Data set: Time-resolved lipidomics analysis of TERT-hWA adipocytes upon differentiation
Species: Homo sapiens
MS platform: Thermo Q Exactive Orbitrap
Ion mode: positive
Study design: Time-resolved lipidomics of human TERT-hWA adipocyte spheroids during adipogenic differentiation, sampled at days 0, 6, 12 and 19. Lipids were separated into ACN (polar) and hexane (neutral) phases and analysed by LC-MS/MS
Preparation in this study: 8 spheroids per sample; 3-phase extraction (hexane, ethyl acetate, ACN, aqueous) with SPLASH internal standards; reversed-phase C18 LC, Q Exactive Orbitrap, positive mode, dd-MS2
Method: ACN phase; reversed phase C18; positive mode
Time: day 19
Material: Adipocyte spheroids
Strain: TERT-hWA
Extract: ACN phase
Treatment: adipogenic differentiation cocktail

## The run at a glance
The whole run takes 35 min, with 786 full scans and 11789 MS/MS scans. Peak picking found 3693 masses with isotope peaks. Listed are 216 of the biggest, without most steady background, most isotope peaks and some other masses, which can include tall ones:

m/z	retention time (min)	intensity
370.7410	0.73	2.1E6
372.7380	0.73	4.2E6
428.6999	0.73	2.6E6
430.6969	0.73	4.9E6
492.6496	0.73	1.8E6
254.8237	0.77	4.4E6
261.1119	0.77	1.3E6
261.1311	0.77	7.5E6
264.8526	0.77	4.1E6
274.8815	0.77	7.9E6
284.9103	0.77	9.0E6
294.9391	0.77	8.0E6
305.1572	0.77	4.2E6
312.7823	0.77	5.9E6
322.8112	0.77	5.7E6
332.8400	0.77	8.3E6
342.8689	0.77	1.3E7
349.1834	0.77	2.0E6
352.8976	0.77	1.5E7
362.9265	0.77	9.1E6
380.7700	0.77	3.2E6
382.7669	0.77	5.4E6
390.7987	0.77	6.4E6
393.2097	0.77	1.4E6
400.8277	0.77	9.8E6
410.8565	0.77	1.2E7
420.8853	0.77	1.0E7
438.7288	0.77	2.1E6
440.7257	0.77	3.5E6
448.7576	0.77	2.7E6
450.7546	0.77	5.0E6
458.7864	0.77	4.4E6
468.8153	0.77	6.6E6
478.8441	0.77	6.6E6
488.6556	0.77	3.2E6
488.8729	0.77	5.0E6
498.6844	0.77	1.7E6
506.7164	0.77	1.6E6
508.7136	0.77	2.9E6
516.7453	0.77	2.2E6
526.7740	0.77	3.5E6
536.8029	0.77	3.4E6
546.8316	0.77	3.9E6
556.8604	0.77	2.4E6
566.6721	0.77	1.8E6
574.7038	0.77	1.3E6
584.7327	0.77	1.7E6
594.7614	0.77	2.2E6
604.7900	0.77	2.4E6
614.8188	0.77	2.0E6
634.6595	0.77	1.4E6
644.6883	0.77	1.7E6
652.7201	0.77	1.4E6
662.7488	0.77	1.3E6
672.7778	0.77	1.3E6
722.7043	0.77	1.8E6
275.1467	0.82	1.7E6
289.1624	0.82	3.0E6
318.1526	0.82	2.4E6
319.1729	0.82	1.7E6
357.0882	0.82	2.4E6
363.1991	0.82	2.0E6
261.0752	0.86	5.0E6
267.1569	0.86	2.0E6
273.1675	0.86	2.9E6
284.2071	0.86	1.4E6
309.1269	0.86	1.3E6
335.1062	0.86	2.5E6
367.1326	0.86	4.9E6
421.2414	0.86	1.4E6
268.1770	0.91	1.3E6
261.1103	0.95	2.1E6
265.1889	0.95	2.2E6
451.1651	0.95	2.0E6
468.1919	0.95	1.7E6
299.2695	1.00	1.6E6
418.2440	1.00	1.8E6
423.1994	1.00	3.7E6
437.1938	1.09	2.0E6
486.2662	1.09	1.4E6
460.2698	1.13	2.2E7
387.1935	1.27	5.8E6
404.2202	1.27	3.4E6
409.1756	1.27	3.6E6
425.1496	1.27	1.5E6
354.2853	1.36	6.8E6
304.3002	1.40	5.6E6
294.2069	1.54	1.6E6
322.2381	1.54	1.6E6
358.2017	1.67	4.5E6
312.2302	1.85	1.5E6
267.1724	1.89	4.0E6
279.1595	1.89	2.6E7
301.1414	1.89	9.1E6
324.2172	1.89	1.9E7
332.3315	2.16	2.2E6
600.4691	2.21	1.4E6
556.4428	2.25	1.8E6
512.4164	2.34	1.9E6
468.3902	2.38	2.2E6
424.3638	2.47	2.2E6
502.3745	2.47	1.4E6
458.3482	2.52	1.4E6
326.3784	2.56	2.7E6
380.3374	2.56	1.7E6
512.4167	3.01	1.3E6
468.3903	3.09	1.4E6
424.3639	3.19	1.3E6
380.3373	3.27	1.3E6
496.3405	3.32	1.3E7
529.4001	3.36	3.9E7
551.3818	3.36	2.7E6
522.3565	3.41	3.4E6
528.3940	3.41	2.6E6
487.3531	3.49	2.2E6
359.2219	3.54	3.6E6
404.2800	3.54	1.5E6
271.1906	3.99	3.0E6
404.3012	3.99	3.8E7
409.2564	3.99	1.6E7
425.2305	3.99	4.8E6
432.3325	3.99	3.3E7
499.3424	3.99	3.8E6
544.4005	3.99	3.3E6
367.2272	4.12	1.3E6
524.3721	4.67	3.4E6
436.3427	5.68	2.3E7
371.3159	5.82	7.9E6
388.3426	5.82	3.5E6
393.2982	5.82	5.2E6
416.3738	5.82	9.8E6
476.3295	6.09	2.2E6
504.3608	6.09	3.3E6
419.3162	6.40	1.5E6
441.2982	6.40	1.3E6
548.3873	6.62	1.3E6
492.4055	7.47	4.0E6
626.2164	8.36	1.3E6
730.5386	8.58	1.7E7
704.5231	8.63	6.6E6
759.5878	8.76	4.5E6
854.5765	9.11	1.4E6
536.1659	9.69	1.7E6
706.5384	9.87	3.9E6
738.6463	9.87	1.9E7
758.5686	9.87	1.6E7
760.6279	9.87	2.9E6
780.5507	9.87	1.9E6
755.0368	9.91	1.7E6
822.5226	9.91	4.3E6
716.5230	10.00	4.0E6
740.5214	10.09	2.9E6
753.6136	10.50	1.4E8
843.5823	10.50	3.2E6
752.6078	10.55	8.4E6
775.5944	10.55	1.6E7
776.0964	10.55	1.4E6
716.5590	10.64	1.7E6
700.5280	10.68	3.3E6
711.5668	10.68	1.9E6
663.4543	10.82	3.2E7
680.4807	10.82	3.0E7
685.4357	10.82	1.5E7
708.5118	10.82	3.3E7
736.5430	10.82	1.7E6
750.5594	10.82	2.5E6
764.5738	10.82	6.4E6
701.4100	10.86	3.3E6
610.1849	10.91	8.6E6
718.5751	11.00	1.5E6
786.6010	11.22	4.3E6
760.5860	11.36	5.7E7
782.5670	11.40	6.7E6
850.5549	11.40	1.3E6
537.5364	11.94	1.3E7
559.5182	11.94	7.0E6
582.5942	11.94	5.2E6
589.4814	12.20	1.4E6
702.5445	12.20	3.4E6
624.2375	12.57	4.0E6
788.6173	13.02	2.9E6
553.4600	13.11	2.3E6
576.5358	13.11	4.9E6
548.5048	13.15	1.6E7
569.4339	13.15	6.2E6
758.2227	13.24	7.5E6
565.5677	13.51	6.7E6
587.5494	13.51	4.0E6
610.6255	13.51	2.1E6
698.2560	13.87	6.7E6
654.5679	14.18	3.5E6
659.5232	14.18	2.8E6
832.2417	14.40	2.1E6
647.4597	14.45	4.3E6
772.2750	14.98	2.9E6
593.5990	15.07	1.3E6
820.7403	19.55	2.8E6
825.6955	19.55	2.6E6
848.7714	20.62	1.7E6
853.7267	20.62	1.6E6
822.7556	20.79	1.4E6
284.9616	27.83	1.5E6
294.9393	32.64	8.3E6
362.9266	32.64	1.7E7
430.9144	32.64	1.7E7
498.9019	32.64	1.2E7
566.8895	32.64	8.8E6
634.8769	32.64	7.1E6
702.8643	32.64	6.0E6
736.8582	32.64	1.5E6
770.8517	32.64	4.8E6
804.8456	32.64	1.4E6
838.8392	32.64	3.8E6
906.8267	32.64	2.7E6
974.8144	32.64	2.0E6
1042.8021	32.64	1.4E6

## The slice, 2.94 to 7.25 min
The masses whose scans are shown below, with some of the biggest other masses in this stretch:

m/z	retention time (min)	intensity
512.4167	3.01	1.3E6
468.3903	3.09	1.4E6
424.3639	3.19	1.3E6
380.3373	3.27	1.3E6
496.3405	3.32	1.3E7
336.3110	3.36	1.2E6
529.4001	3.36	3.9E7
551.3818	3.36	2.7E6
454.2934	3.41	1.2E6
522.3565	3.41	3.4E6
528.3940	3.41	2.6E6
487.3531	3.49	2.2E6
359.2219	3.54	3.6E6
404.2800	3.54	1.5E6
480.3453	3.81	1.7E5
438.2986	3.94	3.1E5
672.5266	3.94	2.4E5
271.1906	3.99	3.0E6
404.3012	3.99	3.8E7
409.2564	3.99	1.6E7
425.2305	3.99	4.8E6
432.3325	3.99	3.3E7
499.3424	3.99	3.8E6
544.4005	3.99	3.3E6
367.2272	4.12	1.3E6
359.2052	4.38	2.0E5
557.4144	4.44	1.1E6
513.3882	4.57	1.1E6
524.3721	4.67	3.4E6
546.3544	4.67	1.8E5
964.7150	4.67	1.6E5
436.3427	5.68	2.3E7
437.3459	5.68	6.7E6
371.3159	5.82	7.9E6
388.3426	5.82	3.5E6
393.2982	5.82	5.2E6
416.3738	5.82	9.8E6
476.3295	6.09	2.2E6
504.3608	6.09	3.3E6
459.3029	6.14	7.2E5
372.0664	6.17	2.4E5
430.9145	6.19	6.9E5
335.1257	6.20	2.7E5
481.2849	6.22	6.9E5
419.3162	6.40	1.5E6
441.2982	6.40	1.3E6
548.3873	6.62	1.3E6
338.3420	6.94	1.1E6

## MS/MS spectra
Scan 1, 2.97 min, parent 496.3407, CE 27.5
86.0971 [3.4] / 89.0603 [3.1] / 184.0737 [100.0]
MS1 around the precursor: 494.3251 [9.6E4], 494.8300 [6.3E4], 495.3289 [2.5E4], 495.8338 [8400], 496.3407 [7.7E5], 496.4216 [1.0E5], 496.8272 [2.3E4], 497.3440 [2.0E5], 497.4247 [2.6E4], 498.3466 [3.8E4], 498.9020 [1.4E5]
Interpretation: Ion formula C24H51NO7P+; adduct and structure open.

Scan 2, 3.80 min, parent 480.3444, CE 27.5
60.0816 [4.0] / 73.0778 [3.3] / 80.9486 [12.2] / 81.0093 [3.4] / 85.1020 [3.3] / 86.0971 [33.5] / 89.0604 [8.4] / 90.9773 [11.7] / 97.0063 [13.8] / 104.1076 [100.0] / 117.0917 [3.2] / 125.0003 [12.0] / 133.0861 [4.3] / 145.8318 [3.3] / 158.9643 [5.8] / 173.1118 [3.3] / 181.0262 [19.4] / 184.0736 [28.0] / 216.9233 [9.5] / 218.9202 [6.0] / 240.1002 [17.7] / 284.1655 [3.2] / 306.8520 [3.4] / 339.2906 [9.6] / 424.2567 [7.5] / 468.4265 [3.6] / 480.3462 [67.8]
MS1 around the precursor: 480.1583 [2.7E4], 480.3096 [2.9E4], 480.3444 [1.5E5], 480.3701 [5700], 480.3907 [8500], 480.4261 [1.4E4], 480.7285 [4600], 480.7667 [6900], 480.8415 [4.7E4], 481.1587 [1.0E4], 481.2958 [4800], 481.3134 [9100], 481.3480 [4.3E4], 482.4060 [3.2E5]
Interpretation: Likely formula C24H50NO6P ([M+H]+, ion C24H51NO6P+).

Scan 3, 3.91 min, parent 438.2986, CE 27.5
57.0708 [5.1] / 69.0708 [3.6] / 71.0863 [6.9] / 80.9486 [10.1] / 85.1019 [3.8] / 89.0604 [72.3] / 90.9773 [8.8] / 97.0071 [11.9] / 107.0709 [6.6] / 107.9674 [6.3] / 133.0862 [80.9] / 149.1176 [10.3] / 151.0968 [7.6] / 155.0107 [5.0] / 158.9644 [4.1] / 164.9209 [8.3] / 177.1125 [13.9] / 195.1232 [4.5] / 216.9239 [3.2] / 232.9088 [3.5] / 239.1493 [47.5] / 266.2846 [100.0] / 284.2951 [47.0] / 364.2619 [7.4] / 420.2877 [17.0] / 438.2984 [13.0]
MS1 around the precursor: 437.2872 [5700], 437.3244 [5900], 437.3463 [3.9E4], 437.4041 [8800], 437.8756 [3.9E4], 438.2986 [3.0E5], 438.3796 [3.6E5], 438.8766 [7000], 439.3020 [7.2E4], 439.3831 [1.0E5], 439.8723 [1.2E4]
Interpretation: Assigned ions: 284.2951 C18H38NO+, 266.2846 C18H36N+. Tentative: LPE O-16:1 (C21H44NO6P, [M+H]+).

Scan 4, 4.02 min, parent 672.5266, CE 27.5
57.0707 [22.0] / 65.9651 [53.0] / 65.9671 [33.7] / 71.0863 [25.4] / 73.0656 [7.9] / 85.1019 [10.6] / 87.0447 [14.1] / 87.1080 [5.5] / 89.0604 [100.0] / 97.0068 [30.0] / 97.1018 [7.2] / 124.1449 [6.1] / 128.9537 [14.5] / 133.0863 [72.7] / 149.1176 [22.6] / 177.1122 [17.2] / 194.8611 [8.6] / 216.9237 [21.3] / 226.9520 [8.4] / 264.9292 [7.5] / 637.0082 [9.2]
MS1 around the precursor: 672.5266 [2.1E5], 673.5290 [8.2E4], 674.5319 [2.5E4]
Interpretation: Assigned product ions: 149.1176 C7H17O3+, 133.0863 C6H13O3+, 89.0604 C4H9O2+, 71.0863 C5H11+. Likely formula C34H70O11 ([M+NH4]+, ion C34H74NO11+).
Candidates for C34H70O11 [M+NH4]+, with the chance of each:
- CCCCCCCCCCCCCCOCCOCCOCCOCCOCCOCCOCCOCCOCCOCCO, p=44%
- CCCCCCCOCCOCCOCCOCCOCCOCCOCCOCCOCCOCCOCCCCCCC, p=17%
- CCCCCCCCOCCOCCOCCOCCOCCOCCOCCOCCOCCOCCOCCCCCC, p=7%
- something else, p=32%

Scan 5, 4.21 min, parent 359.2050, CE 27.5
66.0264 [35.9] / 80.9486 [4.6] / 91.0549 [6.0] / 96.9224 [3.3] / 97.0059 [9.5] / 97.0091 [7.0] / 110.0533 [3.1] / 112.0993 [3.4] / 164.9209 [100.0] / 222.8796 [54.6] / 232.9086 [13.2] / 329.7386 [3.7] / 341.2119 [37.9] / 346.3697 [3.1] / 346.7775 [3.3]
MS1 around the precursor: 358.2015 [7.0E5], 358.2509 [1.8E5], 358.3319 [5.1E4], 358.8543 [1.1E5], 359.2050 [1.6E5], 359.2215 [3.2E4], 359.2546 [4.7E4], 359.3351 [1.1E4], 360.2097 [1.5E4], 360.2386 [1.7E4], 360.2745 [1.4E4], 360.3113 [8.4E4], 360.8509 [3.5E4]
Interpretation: Best ion formula, uncertain: C21H28NO4+. The selected precursor is its M+1 isotope peak. The spectrum may be mixed.

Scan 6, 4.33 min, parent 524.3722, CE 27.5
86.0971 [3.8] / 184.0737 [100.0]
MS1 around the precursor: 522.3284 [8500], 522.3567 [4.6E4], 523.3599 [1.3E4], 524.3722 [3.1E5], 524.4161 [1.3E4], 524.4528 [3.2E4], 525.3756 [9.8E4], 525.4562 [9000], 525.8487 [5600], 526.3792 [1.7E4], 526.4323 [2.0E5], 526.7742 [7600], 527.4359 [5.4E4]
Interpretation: Ion formula C26H55NO7P+; adduct and structure open. Class: Glycerophospholipids.

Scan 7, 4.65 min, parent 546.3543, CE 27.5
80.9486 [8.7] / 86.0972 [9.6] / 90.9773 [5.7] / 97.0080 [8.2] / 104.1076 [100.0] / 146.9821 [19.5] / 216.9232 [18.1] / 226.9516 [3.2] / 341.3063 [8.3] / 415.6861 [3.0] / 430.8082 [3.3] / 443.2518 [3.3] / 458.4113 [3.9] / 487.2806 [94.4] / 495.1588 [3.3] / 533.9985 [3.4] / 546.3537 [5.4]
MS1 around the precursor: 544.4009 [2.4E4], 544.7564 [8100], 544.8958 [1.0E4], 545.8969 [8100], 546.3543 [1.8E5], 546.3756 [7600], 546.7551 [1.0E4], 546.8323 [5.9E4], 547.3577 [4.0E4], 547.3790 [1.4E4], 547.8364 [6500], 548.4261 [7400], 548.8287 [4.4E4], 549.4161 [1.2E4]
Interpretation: Neutral losses: C3H9N (trimethylamine) to 487.2806. Diagnostic: 104.1076 choline. Lipid LPC 18:0 (C26H54NO7P, [M+Na]+), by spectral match.

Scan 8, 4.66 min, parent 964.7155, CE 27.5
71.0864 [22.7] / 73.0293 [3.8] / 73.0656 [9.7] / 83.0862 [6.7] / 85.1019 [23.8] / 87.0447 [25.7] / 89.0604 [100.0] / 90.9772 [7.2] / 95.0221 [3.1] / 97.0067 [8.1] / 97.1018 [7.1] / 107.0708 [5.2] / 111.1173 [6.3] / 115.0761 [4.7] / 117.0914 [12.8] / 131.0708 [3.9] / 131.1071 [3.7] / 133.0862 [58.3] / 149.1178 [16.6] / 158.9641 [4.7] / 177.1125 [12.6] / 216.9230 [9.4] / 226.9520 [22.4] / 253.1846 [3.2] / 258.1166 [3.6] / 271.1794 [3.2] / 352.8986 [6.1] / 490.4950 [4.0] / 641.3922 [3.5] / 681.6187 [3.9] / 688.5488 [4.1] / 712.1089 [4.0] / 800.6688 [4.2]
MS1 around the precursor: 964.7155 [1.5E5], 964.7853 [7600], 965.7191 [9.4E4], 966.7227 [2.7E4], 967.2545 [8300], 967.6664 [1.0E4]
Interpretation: Peaks explained: 133.0862 C6H13O3+, 89.0604 C4H9O2+, 87.0447 C4H7O2+. Likely formula C48H98O17 ([M+NH4]+, ion C48H102NO17+).

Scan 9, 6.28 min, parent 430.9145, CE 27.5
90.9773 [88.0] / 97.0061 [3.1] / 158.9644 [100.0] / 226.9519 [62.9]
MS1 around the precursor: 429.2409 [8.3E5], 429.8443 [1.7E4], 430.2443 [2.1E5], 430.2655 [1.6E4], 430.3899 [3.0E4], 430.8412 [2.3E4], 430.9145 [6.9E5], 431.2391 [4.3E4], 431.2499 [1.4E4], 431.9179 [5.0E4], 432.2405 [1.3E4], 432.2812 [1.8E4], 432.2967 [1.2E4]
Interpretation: Likely salt cluster ion.

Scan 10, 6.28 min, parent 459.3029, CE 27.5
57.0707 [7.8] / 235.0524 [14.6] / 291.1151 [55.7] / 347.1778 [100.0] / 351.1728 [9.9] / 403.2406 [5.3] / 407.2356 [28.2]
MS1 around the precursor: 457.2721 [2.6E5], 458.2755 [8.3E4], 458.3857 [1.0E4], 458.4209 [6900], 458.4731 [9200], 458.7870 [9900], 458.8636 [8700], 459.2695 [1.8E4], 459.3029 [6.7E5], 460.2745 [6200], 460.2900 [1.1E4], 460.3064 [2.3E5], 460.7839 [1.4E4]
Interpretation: Assigned ions: 347.1778 C20H28O3P+, 291.1151 C16H20O3P+. Tentatively bis(2,4-ditert-butylphenyl) hydrogen phosphite, CC(C)(C)c1ccc(OP(O)Oc2ccc(C(C)(C)C)cc2C(C)(C)C)c(C(C)(C)C)c1 (C28H43O3P, [M+H]+).
Candidates for C28H43O3P [M+H]+, with the chance of each:
- bis(2,4-ditert-butylphenyl) hydrogen phosphite, CC(C)(C)c1ccc(OP(O)Oc2ccc(C(C)(C)C)cc2C(C)(C)C)c(C(C)(C)C)c1, p=60%
- something else, p=40%

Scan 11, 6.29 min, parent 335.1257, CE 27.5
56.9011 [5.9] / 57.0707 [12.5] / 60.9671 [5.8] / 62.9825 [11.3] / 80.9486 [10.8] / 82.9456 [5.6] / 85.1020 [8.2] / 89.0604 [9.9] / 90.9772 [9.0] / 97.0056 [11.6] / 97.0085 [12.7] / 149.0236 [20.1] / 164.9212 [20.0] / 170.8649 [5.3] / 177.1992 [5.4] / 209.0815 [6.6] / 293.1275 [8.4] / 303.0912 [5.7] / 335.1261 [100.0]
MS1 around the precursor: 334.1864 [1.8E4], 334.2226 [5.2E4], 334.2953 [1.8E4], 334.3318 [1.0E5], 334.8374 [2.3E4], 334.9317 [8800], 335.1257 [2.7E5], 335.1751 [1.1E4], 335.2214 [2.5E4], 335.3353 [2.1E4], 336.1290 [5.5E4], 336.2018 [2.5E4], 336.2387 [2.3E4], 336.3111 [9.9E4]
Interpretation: Ion formula C19H20NaO4+; adduct and structure open. This ion alone may not settle the call.

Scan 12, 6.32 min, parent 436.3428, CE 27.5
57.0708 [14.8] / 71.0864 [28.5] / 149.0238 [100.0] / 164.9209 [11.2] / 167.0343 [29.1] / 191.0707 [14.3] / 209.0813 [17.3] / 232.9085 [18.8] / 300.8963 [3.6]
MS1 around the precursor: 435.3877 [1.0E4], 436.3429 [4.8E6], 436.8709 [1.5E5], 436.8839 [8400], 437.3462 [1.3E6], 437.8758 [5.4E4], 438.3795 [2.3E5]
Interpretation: Fragment formulas: 167.0343 C8H7O4+, 149.0238 C8H5O3+. Tentatively Diisononyl phthalate, CC(C)CCCCCCOC(=O)c1ccccc1C(=O)OCCCCCCC(C)C or a related isomer (C26H42O4, [M+NH4]+).
Candidates for C26H42O4 [M+NH4]+, with the chance of each:
- Diisononyl phthalate, CC(C)CCCCCCOC(=O)c1ccccc1C(=O)OCCCCCCC(C)C, p=27%
- 3-O-pentadecyl 1-O-propyl benzene-1,3-dicarboxylate, CCCCCCCCCCCCCCCOC(=O)c1cccc(C(=O)OCCC)c1, p=3%
- Dinonyl phthalate, CCCCCCCCCOC(=O)c1ccccc1C(=O)OCCCCCCCCC, p=3%
- Octyl decyl phthalate, CCCCCCCCCCOC(=O)c1ccccc1C(=O)OCCCCCCCC, p=3%
- something else, p=64%

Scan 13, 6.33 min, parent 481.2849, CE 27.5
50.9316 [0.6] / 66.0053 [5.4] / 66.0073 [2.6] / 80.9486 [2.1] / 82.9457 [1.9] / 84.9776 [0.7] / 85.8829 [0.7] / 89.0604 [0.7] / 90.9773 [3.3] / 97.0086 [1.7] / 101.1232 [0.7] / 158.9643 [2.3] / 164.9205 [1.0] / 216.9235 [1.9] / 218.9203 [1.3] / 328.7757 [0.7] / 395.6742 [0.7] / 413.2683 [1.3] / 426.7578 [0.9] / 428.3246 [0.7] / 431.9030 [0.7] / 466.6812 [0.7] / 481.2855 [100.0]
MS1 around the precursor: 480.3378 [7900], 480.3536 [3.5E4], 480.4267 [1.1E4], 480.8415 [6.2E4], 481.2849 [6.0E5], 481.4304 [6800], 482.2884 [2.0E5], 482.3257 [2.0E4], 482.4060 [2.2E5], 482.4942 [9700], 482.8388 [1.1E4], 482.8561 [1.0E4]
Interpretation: Elutes with scan 10, and together they fit one molecule, C28H43O3P, as [M+H]+ there and [M+Na]+ here. So this ion is probably C28H43NaO3P+.

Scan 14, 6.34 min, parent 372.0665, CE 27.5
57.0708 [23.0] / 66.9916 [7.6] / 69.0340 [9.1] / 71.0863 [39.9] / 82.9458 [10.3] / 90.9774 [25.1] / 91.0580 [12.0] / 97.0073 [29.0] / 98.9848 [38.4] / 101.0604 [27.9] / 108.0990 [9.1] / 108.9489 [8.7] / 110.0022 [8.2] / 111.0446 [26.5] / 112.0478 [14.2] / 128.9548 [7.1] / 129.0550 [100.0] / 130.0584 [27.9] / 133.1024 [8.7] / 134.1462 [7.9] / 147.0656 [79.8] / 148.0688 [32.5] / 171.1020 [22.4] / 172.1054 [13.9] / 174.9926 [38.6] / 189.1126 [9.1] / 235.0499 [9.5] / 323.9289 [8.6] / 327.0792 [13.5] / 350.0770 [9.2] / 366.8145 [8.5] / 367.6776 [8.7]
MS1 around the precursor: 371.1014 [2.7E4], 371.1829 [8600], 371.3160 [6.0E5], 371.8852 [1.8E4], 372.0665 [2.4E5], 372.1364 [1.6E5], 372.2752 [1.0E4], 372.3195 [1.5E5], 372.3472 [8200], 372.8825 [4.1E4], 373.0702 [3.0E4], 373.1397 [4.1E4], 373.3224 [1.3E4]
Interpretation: Low-mass fragments fit 171.1020 C9H15O3+, 147.0656 C6H11O4+, 129.0550 C6H9O3+, 111.0446 C6H7O2+, 101.0604 C5H9O2+. Formula: undetermined. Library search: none. The spectrum may be mixed.

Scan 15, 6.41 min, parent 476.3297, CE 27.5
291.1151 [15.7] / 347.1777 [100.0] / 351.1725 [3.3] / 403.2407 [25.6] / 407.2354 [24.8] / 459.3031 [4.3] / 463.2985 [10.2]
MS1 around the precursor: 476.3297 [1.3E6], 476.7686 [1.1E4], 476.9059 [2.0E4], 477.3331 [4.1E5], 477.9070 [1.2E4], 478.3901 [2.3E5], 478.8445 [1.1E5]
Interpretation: Comes out with scan 10, and together they fit one molecule, C28H43O3P, as [M+H]+ there and [M+NH4]+ here. Peaks explained: 459.3031 C28H44O3P+, 403.2407 C24H36O3P+, 347.1777 C20H28O3P+, 291.1151 C16H20O3P+. Tentatively bis(2,4-ditert-butylphenyl) hydrogen phosphite, CC(C)(C)c1ccc(OP(O)Oc2ccc(C(C)(C)C)cc2C(C)(C)C)c(C(C)(C)C)c1 (C28H43O3P, [M+NH4]+). Class: Benzene and substituted derivatives.
Candidates for C28H43O3P [M+NH4]+, with the chance of each:
- bis(2,4-ditert-butylphenyl) hydrogen phosphite, CC(C)(C)c1ccc(OP(O)Oc2ccc(C(C)(C)C)cc2C(C)(C)C)c(C(C)(C)C)c1, p=57%
- something else, p=43%

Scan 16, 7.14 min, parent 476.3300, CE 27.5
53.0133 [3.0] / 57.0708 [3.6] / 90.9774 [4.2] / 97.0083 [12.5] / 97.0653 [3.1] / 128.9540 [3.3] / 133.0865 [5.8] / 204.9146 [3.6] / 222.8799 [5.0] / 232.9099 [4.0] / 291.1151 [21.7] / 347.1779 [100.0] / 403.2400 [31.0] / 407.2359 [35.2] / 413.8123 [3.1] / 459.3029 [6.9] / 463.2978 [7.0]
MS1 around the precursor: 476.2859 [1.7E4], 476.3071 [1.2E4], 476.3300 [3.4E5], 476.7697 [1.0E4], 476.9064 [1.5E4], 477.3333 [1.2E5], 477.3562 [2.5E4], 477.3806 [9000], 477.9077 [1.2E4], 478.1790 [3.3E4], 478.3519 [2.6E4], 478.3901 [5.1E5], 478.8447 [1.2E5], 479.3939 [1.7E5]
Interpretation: This mass peaks at the same time as that of scan 10, and the two masses fit one molecule, C28H43O3P, as [M+H]+ there and [M+NH4]+ here. Assigned product ions: 403.2400 C24H36O3P+, 347.1779 C20H28O3P+, 291.1151 C16H20O3P+. Tentatively bis(2,4-ditert-butylphenyl) hydrogen phosphite, CC(C)(C)c1ccc(OP(O)Oc2ccc(C(C)(C)C)cc2C(C)(C)C)c(C(C)(C)C)c1 (C28H43O3P, [M+NH4]+).
Candidates for C28H43O3P [M+NH4]+, with the chance of each:
- bis(2,4-ditert-butylphenyl) hydrogen phosphite, CC(C)(C)c1ccc(OP(O)Oc2ccc(C(C)(C)C)cc2C(C)(C)C)c(C(C)(C)C)c1, p=56%
- something else, p=44%

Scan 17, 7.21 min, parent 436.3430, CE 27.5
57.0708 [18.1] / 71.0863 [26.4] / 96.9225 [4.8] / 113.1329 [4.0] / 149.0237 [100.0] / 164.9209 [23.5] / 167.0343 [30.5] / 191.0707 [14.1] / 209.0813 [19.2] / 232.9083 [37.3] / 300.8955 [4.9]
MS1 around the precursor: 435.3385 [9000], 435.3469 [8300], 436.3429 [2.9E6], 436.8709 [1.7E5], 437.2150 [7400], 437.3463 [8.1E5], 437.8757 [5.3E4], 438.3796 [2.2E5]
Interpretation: Peaks explained: 167.0343 C8H7O4+, 149.0237 C8H5O3+, 71.0863 C5H11+. Tentatively Diisononyl phthalate, CC(C)CCCCCCOC(=O)c1ccccc1C(=O)OCCCCCCC(C)C or a related isomer (C26H42O4, [M+NH4]+). Class: Benzene and substituted derivatives.
Candidates for C26H42O4 [M+NH4]+, with the chance of each:
- Diisononyl phthalate, CC(C)CCCCCCOC(=O)c1ccccc1C(=O)OCCCCCCC(C)C, p=27%
- 3-O-pentadecyl 1-O-propyl benzene-1,3-dicarboxylate, CCCCCCCCCCCCCCCOC(=O)c1cccc(C(=O)OCCC)c1, p=3%
- Dinonyl phthalate, CCCCCCCCCOC(=O)c1ccccc1C(=O)OCCCCCCCCC, p=3%
- Octyl decyl phthalate, CCCCCCCCCCOC(=O)c1ccccc1C(=O)OCCCCCCCC, p=3%
- something else, p=64%

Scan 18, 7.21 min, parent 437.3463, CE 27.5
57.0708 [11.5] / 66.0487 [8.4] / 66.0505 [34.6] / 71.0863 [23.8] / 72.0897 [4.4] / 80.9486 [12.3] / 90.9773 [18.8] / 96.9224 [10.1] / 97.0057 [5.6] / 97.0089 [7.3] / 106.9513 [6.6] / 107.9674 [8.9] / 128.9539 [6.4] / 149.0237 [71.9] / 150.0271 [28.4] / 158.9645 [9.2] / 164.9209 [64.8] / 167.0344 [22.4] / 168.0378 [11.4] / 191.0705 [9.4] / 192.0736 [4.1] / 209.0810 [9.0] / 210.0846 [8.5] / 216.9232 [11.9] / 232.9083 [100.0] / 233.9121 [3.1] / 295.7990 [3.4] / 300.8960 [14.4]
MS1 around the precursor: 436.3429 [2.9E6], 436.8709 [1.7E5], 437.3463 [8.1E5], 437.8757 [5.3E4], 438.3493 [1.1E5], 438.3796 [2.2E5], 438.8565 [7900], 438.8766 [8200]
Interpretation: Ion formula C26H46NO4+; adduct and structure open. The selected precursor is its M+1 isotope peak.

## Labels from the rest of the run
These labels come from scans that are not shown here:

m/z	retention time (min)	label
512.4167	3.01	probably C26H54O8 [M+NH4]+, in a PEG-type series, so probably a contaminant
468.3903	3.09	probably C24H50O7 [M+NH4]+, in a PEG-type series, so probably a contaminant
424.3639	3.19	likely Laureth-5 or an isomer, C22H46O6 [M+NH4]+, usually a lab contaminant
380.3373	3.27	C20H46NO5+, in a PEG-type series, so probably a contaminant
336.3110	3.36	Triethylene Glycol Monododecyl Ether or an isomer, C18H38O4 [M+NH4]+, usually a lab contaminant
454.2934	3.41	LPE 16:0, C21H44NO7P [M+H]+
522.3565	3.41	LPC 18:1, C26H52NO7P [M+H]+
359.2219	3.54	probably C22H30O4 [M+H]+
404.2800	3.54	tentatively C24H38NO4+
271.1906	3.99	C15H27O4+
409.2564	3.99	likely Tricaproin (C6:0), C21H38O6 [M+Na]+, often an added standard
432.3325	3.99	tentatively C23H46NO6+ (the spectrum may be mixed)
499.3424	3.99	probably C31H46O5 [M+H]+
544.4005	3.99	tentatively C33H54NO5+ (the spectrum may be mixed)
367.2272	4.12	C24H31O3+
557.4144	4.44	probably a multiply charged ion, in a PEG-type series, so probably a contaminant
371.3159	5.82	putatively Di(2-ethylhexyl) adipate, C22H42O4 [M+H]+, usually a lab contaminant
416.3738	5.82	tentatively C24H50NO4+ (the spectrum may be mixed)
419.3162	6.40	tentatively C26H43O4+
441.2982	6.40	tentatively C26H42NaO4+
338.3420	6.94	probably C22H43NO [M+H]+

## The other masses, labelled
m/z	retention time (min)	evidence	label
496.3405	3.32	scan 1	C24H51NO7P+
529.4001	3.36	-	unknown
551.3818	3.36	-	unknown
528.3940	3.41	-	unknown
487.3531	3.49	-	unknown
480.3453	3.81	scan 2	probably C24H50NO6P [M+H]+
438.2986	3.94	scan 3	tentatively LPE O-16:1 or an isomer, C21H44NO6P [M+H]+
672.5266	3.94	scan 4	probably C34H70O11 [M+NH4]+
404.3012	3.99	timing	probably [M+NH4]+ of the molecule that gives 409.2564 (likely Tricaproin (C6:0)), often an added standard
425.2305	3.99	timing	probably [M+K]+ of the molecule that gives 409.2564 (likely Tricaproin (C6:0)), often an added standard
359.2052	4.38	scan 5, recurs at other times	perhaps an isotope peak of C21H28NO4+ (perhaps background, or a peak's tail)
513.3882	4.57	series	likely a PEG-type polymer or detergent, one of a series 44.026 Da apart in neutral mass
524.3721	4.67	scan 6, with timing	probably [M+H]+ of the molecule that gives 546.3544 (putatively LPC 18:0)
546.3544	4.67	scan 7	putatively LPC 18:0, C26H54NO7P [M+Na]+
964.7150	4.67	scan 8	probably C48H98O17 [M+NH4]+, in a PEG-type series, so probably a contaminant
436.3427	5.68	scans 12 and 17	tentatively Diisononyl phthalate or an isomer, C26H42O4 [M+NH4]+, usually a lab contaminant
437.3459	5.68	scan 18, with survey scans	probably an isotope peak of 436.3427
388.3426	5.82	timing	probably [M+NH4]+ of the molecule that gives 371.3159 (putatively Di(2-ethylhexyl) adipate), usually a lab contaminant
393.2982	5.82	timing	probably [M+Na]+ of the molecule that gives 371.3159 (putatively Di(2-ethylhexyl) adipate), usually a lab contaminant
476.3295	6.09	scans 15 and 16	tentatively bis(2,4-ditert-butylphenyl) hydrogen phosphite, C28H43O3P [M+NH4]+, usually a lab contaminant
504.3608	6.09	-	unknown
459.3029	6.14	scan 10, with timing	probably [M+H]+ of the molecule that gives 476.3295 (C28H43O3P), usually a lab contaminant
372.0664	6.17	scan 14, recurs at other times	unknown (perhaps background, or a peak's tail)
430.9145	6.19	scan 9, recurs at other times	probably a salt cluster ion (perhaps background, or a peak's tail)
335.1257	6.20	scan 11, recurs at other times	probably C19H20NaO4+ (perhaps background, or a peak's tail)
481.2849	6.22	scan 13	tentatively C28H43NaO3P+
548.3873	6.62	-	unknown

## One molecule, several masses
- At 3.99 min, 3 masses probably come from one molecule, likely Tricaproin (C6:0) (C21H38O6), often an added standard: 409.2564 [M+Na]+, 404.3012 [M+NH4]+ and 425.2305 [M+K]+.
- At 4.67 min, 2 masses probably come from one molecule, putatively LPC 18:0 (C26H54NO7P): 546.3544 [M+Na]+ and 524.3721 [M+H]+.
- At 5.82 min, 3 masses probably come from one molecule, putatively Di(2-ethylhexyl) adipate (C22H42O4), usually a lab contaminant: 371.3159 [M+H]+, 393.2982 [M+Na]+ and 388.3426 [M+NH4]+.
- At 6.09 min, 2 masses probably come from one molecule, tentatively bis(2,4-ditert-butylphenyl) hydrogen phosphite (C28H43O3P), usually a lab contaminant: 476.3295 [M+NH4]+ and 459.3029 [M+H]+.